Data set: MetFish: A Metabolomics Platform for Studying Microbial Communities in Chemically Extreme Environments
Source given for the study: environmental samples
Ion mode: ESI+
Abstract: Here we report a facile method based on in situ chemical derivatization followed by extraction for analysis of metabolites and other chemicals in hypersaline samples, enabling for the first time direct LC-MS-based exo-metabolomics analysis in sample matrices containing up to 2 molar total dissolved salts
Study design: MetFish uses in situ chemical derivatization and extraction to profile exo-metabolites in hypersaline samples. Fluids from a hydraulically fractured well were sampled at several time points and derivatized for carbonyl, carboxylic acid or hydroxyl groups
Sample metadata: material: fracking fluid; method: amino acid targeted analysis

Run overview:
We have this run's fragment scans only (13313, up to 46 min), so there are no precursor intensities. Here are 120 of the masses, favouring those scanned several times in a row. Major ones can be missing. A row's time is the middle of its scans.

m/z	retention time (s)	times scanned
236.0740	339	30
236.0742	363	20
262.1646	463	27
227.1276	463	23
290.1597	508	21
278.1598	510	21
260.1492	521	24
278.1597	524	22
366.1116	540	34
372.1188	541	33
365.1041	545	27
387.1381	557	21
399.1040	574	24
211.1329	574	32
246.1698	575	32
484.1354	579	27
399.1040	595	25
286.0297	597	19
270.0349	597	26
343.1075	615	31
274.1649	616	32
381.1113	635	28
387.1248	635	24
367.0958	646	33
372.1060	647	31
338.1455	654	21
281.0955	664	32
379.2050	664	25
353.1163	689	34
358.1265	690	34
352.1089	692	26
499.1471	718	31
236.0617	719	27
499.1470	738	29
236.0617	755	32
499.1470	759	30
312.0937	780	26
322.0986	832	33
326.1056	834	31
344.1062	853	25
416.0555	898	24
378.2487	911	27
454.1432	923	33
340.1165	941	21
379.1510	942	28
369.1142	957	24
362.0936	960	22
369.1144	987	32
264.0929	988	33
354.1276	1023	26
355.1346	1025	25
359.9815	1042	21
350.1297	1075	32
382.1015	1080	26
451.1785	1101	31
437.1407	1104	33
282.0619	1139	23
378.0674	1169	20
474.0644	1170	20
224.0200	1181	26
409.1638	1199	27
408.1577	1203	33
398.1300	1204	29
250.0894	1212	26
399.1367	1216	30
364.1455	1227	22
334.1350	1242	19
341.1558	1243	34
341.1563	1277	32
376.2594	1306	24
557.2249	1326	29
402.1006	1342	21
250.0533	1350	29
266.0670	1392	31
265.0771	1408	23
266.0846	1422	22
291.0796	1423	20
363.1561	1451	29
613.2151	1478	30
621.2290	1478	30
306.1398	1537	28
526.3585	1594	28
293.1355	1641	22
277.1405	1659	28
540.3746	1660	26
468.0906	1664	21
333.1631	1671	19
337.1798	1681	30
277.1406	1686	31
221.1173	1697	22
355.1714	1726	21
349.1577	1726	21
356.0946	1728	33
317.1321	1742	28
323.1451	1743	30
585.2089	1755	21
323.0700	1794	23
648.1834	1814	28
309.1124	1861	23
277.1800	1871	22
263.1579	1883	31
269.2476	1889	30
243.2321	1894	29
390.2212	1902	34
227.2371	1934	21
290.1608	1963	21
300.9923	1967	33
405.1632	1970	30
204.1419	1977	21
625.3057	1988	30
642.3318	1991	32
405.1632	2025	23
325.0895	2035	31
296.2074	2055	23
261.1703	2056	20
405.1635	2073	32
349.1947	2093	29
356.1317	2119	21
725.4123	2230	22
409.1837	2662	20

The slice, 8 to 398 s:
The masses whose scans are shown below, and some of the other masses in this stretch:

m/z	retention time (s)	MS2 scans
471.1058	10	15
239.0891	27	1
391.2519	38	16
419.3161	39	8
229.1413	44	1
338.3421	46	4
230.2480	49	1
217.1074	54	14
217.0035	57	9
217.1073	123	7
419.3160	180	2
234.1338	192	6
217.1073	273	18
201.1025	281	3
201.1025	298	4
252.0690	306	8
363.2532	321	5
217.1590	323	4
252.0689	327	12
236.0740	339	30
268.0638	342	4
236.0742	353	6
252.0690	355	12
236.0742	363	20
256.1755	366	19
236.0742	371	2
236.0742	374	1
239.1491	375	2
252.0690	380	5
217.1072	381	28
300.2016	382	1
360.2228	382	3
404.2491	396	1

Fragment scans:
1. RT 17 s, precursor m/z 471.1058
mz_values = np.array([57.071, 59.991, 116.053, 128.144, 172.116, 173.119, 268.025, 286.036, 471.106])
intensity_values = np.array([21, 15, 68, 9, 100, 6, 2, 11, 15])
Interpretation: Probably not a sample metabolite as such: aluminium adduct ion, AlC17H25O12Na+.

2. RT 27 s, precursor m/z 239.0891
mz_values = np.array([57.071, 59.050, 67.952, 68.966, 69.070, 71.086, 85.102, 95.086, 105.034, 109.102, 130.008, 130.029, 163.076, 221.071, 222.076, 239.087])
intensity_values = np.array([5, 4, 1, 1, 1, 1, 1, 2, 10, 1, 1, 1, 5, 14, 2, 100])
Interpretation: Low-mass fragments fit 109.102 C8H13+, 95.086 C7H11+, 85.102 C6H13+, 71.086 C5H11+, 69.070 C5H9+, 59.050 C3H7O+, 57.071 C4H9+.

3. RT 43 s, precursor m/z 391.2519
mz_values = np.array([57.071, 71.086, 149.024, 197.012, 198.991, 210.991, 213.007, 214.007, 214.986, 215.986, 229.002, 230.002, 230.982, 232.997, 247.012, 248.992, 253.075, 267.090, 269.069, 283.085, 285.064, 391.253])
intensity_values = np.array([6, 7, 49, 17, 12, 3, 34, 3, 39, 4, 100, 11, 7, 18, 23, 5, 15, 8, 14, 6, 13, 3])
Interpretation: Low-mass fragments fit 149.024 C8H5O3+, 71.086 C5H11+. Often a marker: 149.024 (phthalate); isomers are possible.

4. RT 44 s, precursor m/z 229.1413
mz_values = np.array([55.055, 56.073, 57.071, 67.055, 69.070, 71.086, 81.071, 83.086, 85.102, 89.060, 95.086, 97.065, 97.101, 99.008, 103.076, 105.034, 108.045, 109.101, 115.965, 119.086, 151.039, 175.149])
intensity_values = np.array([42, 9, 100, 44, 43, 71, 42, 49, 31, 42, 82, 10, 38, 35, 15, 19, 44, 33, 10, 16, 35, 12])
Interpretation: Likely formula C10H22O4 ([M+Na]+, ion C10H22NaO4+).
Peak assignments:
  119.086 C9H11+
  109.101 C8H13+
  103.076 C5H11O2+
  97.101 C7H13+
  97.065 C6H9O+
  95.086 C7H11+
  89.060 C4H9O2+
  85.102 C6H13+
  83.086 C6H11+
  81.071 C6H9+
  71.086 C5H11+
  69.070 C5H9+
  67.055 C5H7+
  57.071 C4H9+
  55.055 C4H7+

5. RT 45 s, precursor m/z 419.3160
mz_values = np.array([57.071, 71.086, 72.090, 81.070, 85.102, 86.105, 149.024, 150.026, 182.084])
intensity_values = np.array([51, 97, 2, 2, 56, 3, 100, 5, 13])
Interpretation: Likely formula C26H42O4 ([M+H]+, ion C26H43O4+). Likely class: Benzene and substituted derivatives.
Peak assignments:
  149.024 C8H5O3+
  85.102 C6H13+
  71.086 C5H11+
  57.071 C4H9+

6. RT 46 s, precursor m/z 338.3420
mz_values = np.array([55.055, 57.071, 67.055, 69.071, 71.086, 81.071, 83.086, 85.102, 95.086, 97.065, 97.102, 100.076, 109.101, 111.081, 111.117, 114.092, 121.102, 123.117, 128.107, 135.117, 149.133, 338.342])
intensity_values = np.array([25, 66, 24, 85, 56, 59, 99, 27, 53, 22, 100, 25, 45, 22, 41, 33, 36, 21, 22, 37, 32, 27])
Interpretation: Likely formula C22H43NO ([M+H]+, ion C22H44NO+). Likely class: Fatty Acyls.
Peak assignments:
  338.342 C22H44NO+ precursor
  149.133 C11H17+
  135.117 C10H15+
  128.107 C7H14NO+
  123.117 C9H15+
  121.102 C9H13+
  114.092 C6H12NO+
  111.117 C8H15+
  111.081 C7H11O+
  109.101 C8H13+
  100.076 C5H10NO+
  97.102 C7H13+
  97.065 C6H9O+
  95.086 C7H11+
  85.102 C6H13+
  83.086 C6H11+
  81.071 C6H9+
  71.086 C5H11+
  69.071 C5H9+
  67.055 C5H7+
  57.071 C4H9+
  55.055 C4H7+

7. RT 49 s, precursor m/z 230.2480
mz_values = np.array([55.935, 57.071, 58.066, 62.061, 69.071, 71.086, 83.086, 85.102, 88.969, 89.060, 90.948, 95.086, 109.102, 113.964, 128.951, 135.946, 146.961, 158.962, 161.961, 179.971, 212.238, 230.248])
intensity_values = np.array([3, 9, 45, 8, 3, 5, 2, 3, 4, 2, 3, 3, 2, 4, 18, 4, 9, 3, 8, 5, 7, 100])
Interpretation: Likely formula C14H31NO ([M+H]+, ion C14H32NO+).
Peak assignments:
  230.248 C14H32NO+ precursor
  212.238 C14H30N+
  109.102 C8H13+
  95.086 C7H11+
  85.102 C6H13+
  83.086 C6H11+
  71.086 C5H11+
  69.071 C5H9+
  62.061 C2H8NO+
  58.066 C3H8N+
  57.071 C4H9+

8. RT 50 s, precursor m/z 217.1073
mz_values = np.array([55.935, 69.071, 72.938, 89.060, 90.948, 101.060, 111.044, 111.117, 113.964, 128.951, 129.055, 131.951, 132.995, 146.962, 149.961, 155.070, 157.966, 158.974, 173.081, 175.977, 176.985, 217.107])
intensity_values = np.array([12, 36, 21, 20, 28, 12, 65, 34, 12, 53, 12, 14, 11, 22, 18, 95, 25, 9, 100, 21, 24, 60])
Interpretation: Best ion formula, uncertain: C10H17O5+.
Peak assignments:
  217.107 C10H17O5+ precursor
  173.081 C8H13O4+
  155.070 C8H11O3+
  129.055 C6H9O3+
  111.117 C8H15+
  111.044 C6H7O2+
  101.060 C5H9O2+
  89.060 C4H9O2+
  69.071 C5H9+

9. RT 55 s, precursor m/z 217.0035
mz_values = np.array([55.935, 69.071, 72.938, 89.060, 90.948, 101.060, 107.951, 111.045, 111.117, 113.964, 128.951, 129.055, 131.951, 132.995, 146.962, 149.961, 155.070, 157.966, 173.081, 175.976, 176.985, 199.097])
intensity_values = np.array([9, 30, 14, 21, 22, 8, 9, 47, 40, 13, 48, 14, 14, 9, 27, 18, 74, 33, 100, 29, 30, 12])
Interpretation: Reads as inorganic or metal-containing ion.

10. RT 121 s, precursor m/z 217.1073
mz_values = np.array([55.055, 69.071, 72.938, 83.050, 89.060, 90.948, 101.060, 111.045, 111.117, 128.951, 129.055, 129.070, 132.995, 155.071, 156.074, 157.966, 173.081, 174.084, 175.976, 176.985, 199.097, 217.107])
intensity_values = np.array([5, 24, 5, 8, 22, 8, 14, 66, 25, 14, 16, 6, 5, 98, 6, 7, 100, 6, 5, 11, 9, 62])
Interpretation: Tentatively Lactone G (AA-DEG), O=C1CCCCC(=O)OCCOCCO1 (C10H16O5, [M+H]+).
Candidates for C10H16O5 [M+H]+, with the chance of each:
  Lactone G (AA-DEG), O=C1CCCCC(=O)OCCOCCO1 0.60
  other 0.40
Peak assignments:
  217.107 C10H17O5+ precursor
  199.097 C10H15O4+
  173.081 C8H13O4+
  155.071 C8H11O3+
  129.055 C6H9O3+
  111.117 C8H15+
  111.045 C6H7O2+
  101.060 C5H9O2+
  89.060 C4H9O2+
  83.050 C5H7O+
  69.071 C5H9+
  55.055 C4H7+

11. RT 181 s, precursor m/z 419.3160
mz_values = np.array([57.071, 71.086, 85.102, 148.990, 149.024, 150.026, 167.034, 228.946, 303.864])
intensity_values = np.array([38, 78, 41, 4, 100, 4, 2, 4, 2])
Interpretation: Likely formula C26H42O4 ([M+H]+, ion C26H43O4+). Likely class: Benzene and substituted derivatives.
Peak assignments:
  149.024 C8H5O3+
  85.102 C6H13+
  71.086 C5H11+
  57.071 C4H9+

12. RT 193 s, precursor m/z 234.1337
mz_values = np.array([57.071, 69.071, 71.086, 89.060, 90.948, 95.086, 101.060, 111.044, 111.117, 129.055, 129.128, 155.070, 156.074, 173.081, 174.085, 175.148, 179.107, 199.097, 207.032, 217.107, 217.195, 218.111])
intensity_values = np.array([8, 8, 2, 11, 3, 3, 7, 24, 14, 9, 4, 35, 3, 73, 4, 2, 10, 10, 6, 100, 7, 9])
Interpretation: [M+NH4]+ of C10H16O5, probably Lactone G (AA-DEG), O=C1CCCCC(=O)OCCOCCO1.
Candidates for C10H16O5 [M+NH4]+, with the chance of each:
  Lactone G (AA-DEG), O=C1CCCCC(=O)OCCOCCO1 0.82
  other 0.18
Peak assignments:
  217.107 C10H17O5+
  199.097 C10H15O4+
  173.081 C8H13O4+
  155.070 C8H11O3+
  129.128 C8H17O+
  129.055 C6H9O3+
  111.117 C8H15+
  111.044 C6H7O2+
  101.060 C5H9O2+
  89.060 C4H9O2+
  69.071 C5H9+
  57.071 C4H9+

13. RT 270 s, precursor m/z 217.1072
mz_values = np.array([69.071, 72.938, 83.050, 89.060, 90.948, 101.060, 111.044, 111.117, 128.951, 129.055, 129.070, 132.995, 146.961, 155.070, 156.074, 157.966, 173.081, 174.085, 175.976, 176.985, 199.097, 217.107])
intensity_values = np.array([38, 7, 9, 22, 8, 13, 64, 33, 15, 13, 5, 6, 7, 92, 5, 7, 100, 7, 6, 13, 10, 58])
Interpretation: Likely formula C10H16O5 ([M+H]+, ion C10H17O5+).
Candidates, with the chance of each:
  Lactone G (AA-DEG), O=C1CCCCC(=O)OCCOCCO1 as [M+H]+ 0.39
  bis(2-hydroxyethyl) hexanedioate, O=C(CCCCC(=O)OCCO)OCCO as [M+H-H2O]+ 0.08
  other 0.53
Peak assignments:
  217.107 C10H17O5+ precursor
  199.097 C10H15O4+
  173.081 C8H13O4+
  155.070 C8H11O3+
  129.055 C6H9O3+
  111.117 C8H15+
  111.044 C6H7O2+
  101.060 C5H9O2+
  89.060 C4H9O2+
  83.050 C5H7O+
  69.071 C5H9+

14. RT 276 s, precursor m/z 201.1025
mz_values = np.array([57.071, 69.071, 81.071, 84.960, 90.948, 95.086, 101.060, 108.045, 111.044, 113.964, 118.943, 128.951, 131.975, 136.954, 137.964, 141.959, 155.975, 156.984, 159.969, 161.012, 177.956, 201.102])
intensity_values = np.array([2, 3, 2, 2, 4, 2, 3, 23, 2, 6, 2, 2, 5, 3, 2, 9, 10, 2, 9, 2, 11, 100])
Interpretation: [M+H]+ of C12H12N2O, probably 4,4`-Oxydianiline, Nc1ccc(Oc2ccc(N)cc2)cc1.

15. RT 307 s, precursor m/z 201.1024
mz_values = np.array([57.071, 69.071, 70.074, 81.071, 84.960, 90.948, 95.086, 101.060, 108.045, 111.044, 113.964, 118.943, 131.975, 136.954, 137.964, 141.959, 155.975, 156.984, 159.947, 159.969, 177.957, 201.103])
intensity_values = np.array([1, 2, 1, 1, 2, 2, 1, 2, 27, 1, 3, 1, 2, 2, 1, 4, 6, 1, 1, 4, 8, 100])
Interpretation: [M+H]+ of C12H12N2O, probably 4,4`-Oxydianiline, Nc1ccc(Oc2ccc(N)cc2)cc1.
Candidates for C12H12N2O [M+H]+, with the chance of each:
  4,4`-Oxydianiline, Nc1ccc(Oc2ccc(N)cc2)cc1 0.70
  other 0.30
Peak assignments:
  201.103 C12H13N2O+ precursor
  108.045 C6H6NO+ (*Oc1ccc(N)cc1)
  81.071 C6H9+
  69.071 C5H9+
  57.071 C4H9+

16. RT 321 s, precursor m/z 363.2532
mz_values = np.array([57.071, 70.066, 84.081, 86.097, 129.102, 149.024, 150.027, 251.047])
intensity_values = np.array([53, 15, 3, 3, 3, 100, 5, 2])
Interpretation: Low-mass fragments fit 149.024 C8H5O3+, 70.066 C4H8N+. Often a marker: 149.024 (phthalate); isomers are possible.

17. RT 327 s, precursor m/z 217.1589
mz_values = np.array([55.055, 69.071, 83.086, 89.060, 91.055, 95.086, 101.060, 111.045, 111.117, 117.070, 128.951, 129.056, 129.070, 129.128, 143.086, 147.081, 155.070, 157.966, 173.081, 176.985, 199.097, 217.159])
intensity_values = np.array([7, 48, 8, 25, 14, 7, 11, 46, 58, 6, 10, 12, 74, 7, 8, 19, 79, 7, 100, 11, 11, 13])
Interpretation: Best ion formula, uncertain: C15H21O+.

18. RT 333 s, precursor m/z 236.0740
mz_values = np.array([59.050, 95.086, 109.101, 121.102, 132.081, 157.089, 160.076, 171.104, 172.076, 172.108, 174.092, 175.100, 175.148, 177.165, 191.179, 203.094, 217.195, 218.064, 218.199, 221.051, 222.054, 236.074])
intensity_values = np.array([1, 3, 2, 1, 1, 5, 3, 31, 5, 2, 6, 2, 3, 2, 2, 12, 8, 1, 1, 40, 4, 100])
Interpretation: Tentatively 5-(dimethylamino)naphthalene-1-sulfinic acid, CN(C)c1cccc2c(S(=O)O)cccc12 (C12H13NO2S, [M+H]+). Likely class: Naphthalenes.
Candidates for C12H13NO2S [M+H]+, with the chance of each:
  5-(dimethylamino)naphthalene-1-sulfinic acid, CN(C)c1cccc2c(S(=O)O)cccc12 0.53
  other 0.47
Peak assignments:
  236.074 C12H14NO2S+ precursor
  221.051 C11H11NO2S+•
  203.094 C12H13NO2+•
  174.092 C11H12NO+
  172.076 C11H10NO+
  160.076 C10H10NO+
  157.089 C11H11N+•
  95.086 C7H11+

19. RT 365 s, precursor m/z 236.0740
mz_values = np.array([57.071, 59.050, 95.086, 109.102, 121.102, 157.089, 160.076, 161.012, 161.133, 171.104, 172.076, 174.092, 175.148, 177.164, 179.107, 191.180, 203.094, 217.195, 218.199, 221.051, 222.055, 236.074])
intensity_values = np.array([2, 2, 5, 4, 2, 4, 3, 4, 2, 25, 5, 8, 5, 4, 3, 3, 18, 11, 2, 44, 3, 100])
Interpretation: Tentatively 5-(dimethylamino)naphthalene-1-sulfinic acid, CN(C)c1cccc2c(S(=O)O)cccc12 (C12H13NO2S, [M+H]+). Likely class: Naphthalenes.
Candidates for C12H13NO2S [M+H]+, with the chance of each:
  5-(dimethylamino)naphthalene-1-sulfinic acid, CN(C)c1cccc2c(S(=O)O)cccc12 0.65
  N,N-dimethyl-6-sulfonyl-5H-naphthalen-2-amine, CN(C)c1ccc2c(c1)C=CC(=S(=O)=O)C2 0.04
  other 0.31
Peak assignments:
  236.074 C12H14NO2S+ precursor
  221.051 C11H11NO2S+•
  203.094 C12H13NO2+•
  174.092 C11H12NO+
  172.076 C11H10NO+
  160.076 C10H10NO+
  121.102 C9H13+
  95.086 C7H11+
  59.050 C3H7O+
  57.071 C4H9+

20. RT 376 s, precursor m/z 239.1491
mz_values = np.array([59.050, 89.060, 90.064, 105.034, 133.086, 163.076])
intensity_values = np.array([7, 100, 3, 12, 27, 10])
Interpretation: Tentatively pentaethylene glycol, OCCOCCOCCOCCOCCO (C10H22O6, [M+H]+). Likely class: Organooxygen compounds.
Candidates for C10H22O6 [M+H]+, with the chance of each:
  pentaethylene glycol, OCCOCCOCCOCCOCCO 0.65
  other 0.35
Peak assignments:
  133.086 C6H13O3+
  105.034 C7H5O+
  89.060 C4H9O2+
  59.050 C3H7O+

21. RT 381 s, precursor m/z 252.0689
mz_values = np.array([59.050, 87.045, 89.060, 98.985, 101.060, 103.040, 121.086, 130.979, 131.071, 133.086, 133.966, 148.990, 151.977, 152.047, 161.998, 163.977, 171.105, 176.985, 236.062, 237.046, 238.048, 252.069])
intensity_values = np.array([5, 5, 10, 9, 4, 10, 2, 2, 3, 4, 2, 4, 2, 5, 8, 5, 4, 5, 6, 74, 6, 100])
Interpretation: [M+H]+ of C12H13NO3S; a weak lead is Dansyl acid, CN(C)c1cccc2c(S(=O)(=O)O)cccc12 or something close to it. Likely class: Naphthalenes.
Candidates for C12H13NO3S [M+H]+, with the chance of each:
  Dansyl acid, CN(C)c1cccc2c(S(=O)(=O)O)cccc12 0.20
  other 0.80
Peak assignments:
  252.069 C12H14NO3S+ precursor
  237.046 C11H11NO3S+•
  103.040 C4H7O3+
  101.060 C5H9O2+
  87.045 C4H7O2+
  59.050 C3H7O+

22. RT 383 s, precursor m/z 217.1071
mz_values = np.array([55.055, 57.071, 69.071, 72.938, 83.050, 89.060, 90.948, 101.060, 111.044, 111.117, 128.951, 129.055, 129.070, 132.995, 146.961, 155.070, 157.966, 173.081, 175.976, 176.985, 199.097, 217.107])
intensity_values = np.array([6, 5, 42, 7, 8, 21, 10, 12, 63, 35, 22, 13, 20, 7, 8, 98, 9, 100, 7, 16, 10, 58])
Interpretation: Likely formula C10H16O5 ([M+H]+, ion C10H17O5+).
Peak assignments:
  217.107 C10H17O5+ precursor
  199.097 C10H15O4+
  173.081 C8H13O4+
  155.070 C8H11O3+
  129.055 C6H9O3+
  111.117 C8H15+
  111.044 C6H7O2+
  101.060 C5H9O2+
  89.060 C4H9O2+
  83.050 C5H7O+
  69.071 C5H9+
  57.071 C4H9+
  55.055 C4H7+

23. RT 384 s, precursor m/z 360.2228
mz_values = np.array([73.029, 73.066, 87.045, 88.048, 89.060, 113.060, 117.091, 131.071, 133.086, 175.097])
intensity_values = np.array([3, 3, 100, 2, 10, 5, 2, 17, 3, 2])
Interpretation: Best ion formula, uncertain: C14H34NO9+.
Peak assignments:
  131.071 C6H11O3+
  113.060 C6H9O2+
  89.060 C4H9O2+
  87.045 C4H7O2+

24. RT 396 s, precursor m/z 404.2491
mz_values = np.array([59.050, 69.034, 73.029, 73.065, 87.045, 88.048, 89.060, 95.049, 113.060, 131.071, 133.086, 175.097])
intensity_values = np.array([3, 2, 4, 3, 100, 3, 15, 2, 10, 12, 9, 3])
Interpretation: Best ion formula, uncertain: C16H38NO10+. Another ion of the same compound would help confirm this.
Peak assignments:
  133.086 C6H13O3+
  131.071 C6H11O3+
  113.060 C6H9O2+
  89.060 C4H9O2+
  87.045 C4H7O2+

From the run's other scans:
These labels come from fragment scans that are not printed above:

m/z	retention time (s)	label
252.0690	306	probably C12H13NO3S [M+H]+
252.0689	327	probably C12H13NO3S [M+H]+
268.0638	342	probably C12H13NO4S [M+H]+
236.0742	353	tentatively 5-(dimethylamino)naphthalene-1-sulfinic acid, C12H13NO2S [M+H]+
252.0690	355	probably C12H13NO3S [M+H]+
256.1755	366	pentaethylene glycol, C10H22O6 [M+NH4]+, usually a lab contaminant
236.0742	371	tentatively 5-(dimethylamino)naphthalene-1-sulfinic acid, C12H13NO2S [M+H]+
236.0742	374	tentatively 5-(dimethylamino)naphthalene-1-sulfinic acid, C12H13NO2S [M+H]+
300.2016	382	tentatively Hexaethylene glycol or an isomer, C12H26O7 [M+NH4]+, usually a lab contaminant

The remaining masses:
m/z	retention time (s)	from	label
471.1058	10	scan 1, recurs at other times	probably an aluminium adduct ion (perhaps background, or a peak's tail)
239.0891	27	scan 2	no label
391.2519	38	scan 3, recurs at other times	no label (perhaps background, or a peak's tail)
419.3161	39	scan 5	probably C26H42O4 [M+H]+
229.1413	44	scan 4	probably C10H22O4 [M+Na]+
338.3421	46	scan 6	probably C22H43NO [M+H]+
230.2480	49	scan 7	probably C14H31NO [M+H]+
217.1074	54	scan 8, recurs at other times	tentatively C10H17O5+ (perhaps background, or a peak's tail)
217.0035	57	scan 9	probably an inorganic or metal-containing ion
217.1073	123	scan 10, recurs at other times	tentatively Lactone G (AA-DEG), C10H16O5 [M+H]+, usually a lab contaminant (perhaps background, or a peak's tail)
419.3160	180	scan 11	probably C26H42O4 [M+H]+
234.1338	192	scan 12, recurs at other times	likely Lactone G (AA-DEG), C10H16O5 [M+NH4]+, usually a lab contaminant (perhaps background, or a peak's tail)
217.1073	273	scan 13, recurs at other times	probably C10H16O5 [M+H]+ (perhaps background, or a peak's tail)
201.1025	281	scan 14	likely 4,4`-Oxydianiline, C12H12N2O [M+H]+, usually a lab contaminant
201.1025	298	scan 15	likely 4,4`-Oxydianiline, C12H12N2O [M+H]+, usually a lab contaminant
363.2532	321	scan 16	no label
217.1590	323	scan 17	tentatively C15H21O+
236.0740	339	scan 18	tentatively 5-(dimethylamino)naphthalene-1-sulfinic acid, C12H13NO2S [M+H]+
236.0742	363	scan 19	tentatively 5-(dimethylamino)naphthalene-1-sulfinic acid, C12H13NO2S [M+H]+
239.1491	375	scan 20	tentatively pentaethylene glycol, C10H22O6 [M+H]+, usually a lab contaminant
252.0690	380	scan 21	tentatively Dansyl acid or an isomer, C12H13NO3S [M+H]+
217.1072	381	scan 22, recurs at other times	probably C10H16O5 [M+H]+ (perhaps background, or a peak's tail)
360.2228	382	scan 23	tentatively C14H34NO9+
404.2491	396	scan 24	tentatively C16H38NO10+